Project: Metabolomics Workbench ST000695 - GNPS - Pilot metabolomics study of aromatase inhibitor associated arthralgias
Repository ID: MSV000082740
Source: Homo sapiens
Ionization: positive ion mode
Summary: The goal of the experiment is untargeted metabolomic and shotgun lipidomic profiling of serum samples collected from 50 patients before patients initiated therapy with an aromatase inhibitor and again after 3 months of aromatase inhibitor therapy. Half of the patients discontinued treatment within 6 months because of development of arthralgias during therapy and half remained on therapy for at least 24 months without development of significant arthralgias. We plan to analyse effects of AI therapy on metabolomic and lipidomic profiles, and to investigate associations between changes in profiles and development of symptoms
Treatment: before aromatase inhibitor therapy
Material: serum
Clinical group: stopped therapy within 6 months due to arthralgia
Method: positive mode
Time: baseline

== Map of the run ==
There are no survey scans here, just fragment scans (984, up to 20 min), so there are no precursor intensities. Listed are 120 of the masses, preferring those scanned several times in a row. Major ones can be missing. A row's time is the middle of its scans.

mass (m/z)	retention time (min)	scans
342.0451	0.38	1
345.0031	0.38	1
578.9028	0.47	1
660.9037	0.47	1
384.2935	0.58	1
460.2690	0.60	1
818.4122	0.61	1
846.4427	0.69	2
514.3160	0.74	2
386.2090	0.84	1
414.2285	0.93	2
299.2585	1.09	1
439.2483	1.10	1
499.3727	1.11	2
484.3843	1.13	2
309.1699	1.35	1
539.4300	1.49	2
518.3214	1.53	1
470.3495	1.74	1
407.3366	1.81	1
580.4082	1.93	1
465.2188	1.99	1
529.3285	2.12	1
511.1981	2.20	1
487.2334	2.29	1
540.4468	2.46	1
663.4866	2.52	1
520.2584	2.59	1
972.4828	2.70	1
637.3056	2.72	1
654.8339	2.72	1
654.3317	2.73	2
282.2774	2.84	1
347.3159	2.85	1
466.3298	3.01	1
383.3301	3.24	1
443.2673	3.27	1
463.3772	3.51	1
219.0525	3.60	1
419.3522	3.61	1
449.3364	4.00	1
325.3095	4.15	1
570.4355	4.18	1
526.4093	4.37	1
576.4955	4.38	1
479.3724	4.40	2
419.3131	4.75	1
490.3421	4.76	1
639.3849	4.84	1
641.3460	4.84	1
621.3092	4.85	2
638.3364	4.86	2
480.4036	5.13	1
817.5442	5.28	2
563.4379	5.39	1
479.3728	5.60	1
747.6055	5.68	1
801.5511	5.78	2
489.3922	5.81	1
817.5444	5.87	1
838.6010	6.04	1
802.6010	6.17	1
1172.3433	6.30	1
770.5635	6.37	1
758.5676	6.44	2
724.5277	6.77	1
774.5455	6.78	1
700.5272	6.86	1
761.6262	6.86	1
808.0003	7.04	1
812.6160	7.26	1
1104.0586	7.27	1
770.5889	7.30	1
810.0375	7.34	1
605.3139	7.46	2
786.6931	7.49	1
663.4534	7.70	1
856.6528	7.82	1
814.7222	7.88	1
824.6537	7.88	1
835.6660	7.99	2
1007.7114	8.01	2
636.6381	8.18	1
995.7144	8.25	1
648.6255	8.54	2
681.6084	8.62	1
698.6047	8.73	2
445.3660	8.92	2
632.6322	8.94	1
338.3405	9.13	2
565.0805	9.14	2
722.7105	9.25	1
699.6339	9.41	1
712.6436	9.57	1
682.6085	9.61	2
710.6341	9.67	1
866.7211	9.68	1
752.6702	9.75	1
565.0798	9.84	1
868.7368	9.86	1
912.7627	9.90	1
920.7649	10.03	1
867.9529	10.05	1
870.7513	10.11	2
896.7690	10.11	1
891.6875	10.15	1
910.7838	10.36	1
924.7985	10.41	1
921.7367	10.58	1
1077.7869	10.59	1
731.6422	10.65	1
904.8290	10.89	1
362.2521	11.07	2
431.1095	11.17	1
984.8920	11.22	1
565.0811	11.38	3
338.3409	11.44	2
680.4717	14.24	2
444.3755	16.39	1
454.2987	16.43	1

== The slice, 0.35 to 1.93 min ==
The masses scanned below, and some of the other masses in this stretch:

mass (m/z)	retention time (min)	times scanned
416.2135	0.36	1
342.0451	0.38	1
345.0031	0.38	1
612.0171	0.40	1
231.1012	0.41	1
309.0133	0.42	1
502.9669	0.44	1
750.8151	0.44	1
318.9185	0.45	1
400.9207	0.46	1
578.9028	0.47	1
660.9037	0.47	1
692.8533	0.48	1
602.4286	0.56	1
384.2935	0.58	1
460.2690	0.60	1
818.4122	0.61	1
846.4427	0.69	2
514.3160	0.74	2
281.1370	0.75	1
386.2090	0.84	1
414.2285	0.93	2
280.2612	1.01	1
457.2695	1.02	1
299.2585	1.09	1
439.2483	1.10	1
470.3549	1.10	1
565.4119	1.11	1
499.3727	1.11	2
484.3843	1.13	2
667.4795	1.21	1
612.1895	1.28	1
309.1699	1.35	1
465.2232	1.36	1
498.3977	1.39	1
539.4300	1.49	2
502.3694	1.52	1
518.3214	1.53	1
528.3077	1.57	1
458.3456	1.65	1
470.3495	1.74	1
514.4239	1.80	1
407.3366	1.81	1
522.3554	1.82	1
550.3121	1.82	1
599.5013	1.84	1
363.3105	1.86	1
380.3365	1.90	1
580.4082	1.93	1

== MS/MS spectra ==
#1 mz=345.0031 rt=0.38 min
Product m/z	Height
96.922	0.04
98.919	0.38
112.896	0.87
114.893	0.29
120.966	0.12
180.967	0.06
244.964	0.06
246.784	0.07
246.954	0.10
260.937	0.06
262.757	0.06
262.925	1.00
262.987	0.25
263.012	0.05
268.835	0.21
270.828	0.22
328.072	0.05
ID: Reads as inorganic or metal-containing ion.

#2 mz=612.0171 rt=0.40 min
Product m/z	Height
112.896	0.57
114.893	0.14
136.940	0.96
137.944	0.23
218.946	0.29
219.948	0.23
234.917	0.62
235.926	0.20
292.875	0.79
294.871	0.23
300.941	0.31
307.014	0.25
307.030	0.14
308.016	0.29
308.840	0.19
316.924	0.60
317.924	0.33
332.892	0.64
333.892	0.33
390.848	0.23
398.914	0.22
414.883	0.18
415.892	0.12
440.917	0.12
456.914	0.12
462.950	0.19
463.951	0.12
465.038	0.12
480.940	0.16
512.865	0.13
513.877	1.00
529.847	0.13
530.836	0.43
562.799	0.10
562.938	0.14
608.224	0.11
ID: Reads as inorganic or metal-containing ion.

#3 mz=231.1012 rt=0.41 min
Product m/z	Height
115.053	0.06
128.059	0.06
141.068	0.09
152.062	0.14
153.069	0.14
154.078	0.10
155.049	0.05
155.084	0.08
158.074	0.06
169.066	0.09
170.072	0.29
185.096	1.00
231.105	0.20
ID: C14H15O3+; most likely C14H14O3 as [M+H]+. No structure assigned. Class: Naphthalenes.
Assigned peaks:
- 152.062 = C12H8+•
- 153.069 = C12H9+ (loss of C2H6O3)
- 154.078 = C12H10+•
- 155.049 = C11H7O+ (loss of C3H8O2)
- 169.066 = C12H9O+ (loss of C2H6O2)
- 170.072 = C12H10O+•
- 185.096 = C13H13O+ (loss of CH2O2)

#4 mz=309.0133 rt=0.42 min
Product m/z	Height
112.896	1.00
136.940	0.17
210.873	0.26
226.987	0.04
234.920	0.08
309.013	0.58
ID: Reads as inorganic or metal-containing ion.

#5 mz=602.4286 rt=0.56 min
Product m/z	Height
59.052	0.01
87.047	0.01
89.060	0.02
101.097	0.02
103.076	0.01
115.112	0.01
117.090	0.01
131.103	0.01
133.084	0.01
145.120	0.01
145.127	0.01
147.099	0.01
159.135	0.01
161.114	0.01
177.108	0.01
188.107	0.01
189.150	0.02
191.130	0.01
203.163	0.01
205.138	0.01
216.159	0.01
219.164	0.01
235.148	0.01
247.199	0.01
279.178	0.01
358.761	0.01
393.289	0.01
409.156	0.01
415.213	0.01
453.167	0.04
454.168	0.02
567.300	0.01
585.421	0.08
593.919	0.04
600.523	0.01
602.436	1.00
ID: Small ions: 115.112 C7H15O+, 103.076 C5H11O2+, 101.097 C6H13O+, 89.060 C4H9O2+. Commonly read as 89.060 (polyethylene glycol unit), though other structures fit.

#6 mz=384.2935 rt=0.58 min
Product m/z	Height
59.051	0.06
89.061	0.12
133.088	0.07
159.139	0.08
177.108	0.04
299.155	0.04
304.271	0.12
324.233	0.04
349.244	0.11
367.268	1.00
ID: Precursor loses NH3 to 367.268. Small ions: 159.139 C9H19O2+.

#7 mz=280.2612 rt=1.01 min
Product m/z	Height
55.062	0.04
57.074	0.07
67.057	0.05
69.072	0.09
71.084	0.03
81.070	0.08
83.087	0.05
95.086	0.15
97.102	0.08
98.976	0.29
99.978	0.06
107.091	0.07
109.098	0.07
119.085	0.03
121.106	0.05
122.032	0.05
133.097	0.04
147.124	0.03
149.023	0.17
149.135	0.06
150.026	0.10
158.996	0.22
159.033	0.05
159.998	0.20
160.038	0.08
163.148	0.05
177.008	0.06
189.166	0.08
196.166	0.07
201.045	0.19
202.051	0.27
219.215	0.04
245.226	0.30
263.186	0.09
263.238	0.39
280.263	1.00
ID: Ion formula probably C18H34NO+.

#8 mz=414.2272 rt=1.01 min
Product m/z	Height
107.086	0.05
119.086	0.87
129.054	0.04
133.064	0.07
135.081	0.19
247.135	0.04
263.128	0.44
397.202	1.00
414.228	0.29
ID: Ion formula C24H32NO5+; adduct and structure open.
Assigned peaks:
- 107.086 = C8H11+
- 119.086 = C9H11+
- 129.054 = C6H9O3+
- 133.064 = C9H9O+
- 135.081 = C9H11O+
- 263.128 = C15H19O4+
- 397.202 = C24H29O5+ (loss of NH3)
- 414.228 = C24H32NO5+ precursor

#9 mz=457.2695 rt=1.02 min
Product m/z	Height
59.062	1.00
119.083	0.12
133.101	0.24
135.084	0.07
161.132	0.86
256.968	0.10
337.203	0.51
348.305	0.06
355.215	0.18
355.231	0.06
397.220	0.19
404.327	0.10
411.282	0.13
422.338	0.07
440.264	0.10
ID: Small ions: 161.132 C12H17+, 133.101 C10H13+.

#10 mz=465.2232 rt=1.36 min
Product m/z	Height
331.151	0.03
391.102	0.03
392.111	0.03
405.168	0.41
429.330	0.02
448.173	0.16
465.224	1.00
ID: Ion formula probably C26H34NaO6+. This scan alone may not settle the call.
Assigned peaks:
- 331.151 = C17H24NaO5+
- 405.168 = C23H26NaO5+ (loss of C3H8O)
- 465.224 = C26H34NaO6+ precursor

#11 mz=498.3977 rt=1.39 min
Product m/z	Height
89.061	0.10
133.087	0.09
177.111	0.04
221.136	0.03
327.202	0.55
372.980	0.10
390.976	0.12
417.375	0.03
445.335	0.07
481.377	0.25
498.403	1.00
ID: C25H56NO8+; most likely C25H52O8 as [M+NH4]+. No structure assigned. Class: Organooxygen compounds.
Assigned peaks:
- 89.061 = C4H9O2+
- 133.087 = C6H13O3+
- 177.111 = C8H17O4+
- 327.202 = C14H31O8+
- 481.377 = C25H53O8+ (loss of NH3)
- 498.403 = C25H56NO8+ precursor

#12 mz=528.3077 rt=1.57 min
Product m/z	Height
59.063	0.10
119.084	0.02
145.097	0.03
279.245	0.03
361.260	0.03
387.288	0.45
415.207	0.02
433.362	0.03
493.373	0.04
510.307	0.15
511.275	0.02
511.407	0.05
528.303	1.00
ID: Lipid: LPE 22:5 (C27H46NO7P, [M+H]+). Double-bond position and branching are not determined.
Assigned peaks:
- 387.288 = C25H39O3+
- 528.303 = C27H47NO7P+ precursor

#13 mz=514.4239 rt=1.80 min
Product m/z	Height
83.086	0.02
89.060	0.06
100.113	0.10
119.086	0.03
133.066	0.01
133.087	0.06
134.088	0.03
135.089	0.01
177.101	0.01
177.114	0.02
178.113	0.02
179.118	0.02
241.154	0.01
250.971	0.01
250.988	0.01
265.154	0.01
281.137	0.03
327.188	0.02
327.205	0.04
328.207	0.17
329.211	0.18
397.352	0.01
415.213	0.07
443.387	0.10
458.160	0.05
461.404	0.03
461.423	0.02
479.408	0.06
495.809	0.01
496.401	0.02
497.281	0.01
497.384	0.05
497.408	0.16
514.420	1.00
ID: Small ions: 119.086 C9H11+, 100.113 C6H14N+, 89.060 C4H9O2+, 83.086 C6H11+. Commonly read as 89.060 (polyethylene glycol unit), though other structures fit.

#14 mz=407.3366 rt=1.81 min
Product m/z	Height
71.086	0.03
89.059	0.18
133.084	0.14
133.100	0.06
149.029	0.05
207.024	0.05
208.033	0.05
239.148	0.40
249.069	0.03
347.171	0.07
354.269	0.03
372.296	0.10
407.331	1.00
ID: Small ions: 89.059 C4H9O2+, 71.086 C5H11+. Commonly read as 89.059 (polyethylene glycol unit), though other structures fit.

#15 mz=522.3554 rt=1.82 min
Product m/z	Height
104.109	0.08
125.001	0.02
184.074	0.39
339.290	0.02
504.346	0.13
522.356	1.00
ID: Ion formula C26H53NO7P+; adduct and structure open. Class: Glycerophospholipids.
Assigned peaks:
- 125.001 = C2H6O4P+
- 339.290 = C21H39O3+
- 504.346 = C26H51NO6P+ (loss of H2O)
- 522.356 = C26H53NO7P+ precursor

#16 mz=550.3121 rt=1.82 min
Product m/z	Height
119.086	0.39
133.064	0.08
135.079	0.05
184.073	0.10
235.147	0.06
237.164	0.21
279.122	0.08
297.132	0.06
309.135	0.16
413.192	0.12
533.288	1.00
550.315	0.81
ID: Precursor loses NH3 to 533.288. Small ions: 119.086 C9H11+. Candidate ion formulas, none certain: C28H44N3O8+, score 0.28.

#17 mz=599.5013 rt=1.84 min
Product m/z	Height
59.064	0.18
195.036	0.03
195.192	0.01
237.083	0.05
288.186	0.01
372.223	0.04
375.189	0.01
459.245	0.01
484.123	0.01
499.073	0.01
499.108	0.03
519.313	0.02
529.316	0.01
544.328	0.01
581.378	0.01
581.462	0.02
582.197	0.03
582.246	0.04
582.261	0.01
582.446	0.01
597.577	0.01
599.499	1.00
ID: Ion formula probably C34H67N2O6+. This ion alone may not settle the call.

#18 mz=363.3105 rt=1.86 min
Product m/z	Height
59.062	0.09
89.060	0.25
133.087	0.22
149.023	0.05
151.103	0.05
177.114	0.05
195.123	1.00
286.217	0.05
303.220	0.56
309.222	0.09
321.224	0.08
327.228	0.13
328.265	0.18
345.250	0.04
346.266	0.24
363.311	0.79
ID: C20H43O5+; most likely C20H42O5 as [M+H]+. No structure assigned. Class: Organooxygen compounds.
Assigned peaks:
- 195.123 = C8H19O5+
- 363.311 = C20H43O5+ precursor
Candidates for C20H42O5 [M+H]+, with the chance of each:
- 3,6,9,12-Tetraoxatetracosan-1-ol, CCCCCCCCCCCCOCCOCCOCCOCCO (0.48)
- not listed (0.52)

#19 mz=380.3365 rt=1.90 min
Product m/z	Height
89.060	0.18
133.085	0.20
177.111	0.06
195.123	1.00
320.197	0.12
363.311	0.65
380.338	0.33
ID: Comes out with scan 18, and together they fit one molecule, C20H42O5, as [M+H]+ there and [M+NH4]+ here. [M+NH4]+ of C20H42O5; probably 3,6,9,12-Tetraoxatetracosan-1-ol, CCCCCCCCCCCCOCCOCCOCCOCCO or a near isomer. Class: Organooxygen compounds.
Assigned peaks:
- 195.123 = C8H19O5+
- 363.311 = C20H43O5+ (loss of NH3)
- 380.338 = C20H46NO5+ precursor

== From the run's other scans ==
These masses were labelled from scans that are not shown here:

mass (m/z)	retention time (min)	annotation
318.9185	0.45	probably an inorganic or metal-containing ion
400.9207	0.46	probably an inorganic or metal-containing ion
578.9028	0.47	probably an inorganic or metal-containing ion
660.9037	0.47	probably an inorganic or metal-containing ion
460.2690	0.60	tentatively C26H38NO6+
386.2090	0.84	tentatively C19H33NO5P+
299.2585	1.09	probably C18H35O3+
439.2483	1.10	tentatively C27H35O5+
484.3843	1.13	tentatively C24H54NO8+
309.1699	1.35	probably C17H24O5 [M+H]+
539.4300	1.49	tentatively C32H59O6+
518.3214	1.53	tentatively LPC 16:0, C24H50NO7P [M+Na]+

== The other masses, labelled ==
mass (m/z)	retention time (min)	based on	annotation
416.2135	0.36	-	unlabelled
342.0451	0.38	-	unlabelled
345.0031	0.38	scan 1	probably an inorganic or metal-containing ion
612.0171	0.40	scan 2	probably an inorganic or metal-containing ion
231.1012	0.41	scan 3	probably C14H14O3 [M+H]+
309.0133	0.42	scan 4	probably an inorganic or metal-containing ion
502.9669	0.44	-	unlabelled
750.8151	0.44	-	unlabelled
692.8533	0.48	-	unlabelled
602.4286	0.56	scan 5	unlabelled
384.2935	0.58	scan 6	unlabelled
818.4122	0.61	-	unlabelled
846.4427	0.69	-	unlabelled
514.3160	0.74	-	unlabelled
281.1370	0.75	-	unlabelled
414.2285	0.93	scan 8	C24H32NO5+
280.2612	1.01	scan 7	tentatively C18H34NO+
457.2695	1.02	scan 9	unlabelled
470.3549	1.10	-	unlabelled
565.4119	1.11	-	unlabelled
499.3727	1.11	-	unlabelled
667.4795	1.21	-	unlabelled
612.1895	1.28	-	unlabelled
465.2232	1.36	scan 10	tentatively C26H34NaO6+
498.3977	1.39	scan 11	probably C25H52O8 [M+NH4]+
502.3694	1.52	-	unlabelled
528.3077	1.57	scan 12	LPE 22:5, C27H46NO7P [M+H]+
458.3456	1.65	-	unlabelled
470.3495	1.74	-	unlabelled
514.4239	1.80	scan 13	unlabelled
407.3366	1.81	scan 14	unlabelled
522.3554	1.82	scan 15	C26H53NO7P+
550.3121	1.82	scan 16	unlabelled
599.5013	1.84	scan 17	tentatively C34H67N2O6+
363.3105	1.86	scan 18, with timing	probably [M+H]+ of the molecule that gives 380.3365 (likely 3,6,9,12-Tetraoxatetracosan-1-ol or an isomer), usually a lab contaminant
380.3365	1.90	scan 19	likely 3,6,9,12-Tetraoxatetracosan-1-ol or an isomer, C20H42O5 [M+NH4]+, usually a lab contaminant
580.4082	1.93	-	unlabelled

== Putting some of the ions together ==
- At 1.90 min, 2 masses probably come from one molecule, likely 3,6,9,12-Tetraoxatetracosan-1-ol or an isomer (C20H42O5), usually a lab contaminant: 380.3365 [M+NH4]+ and 363.3105 [M+H]+.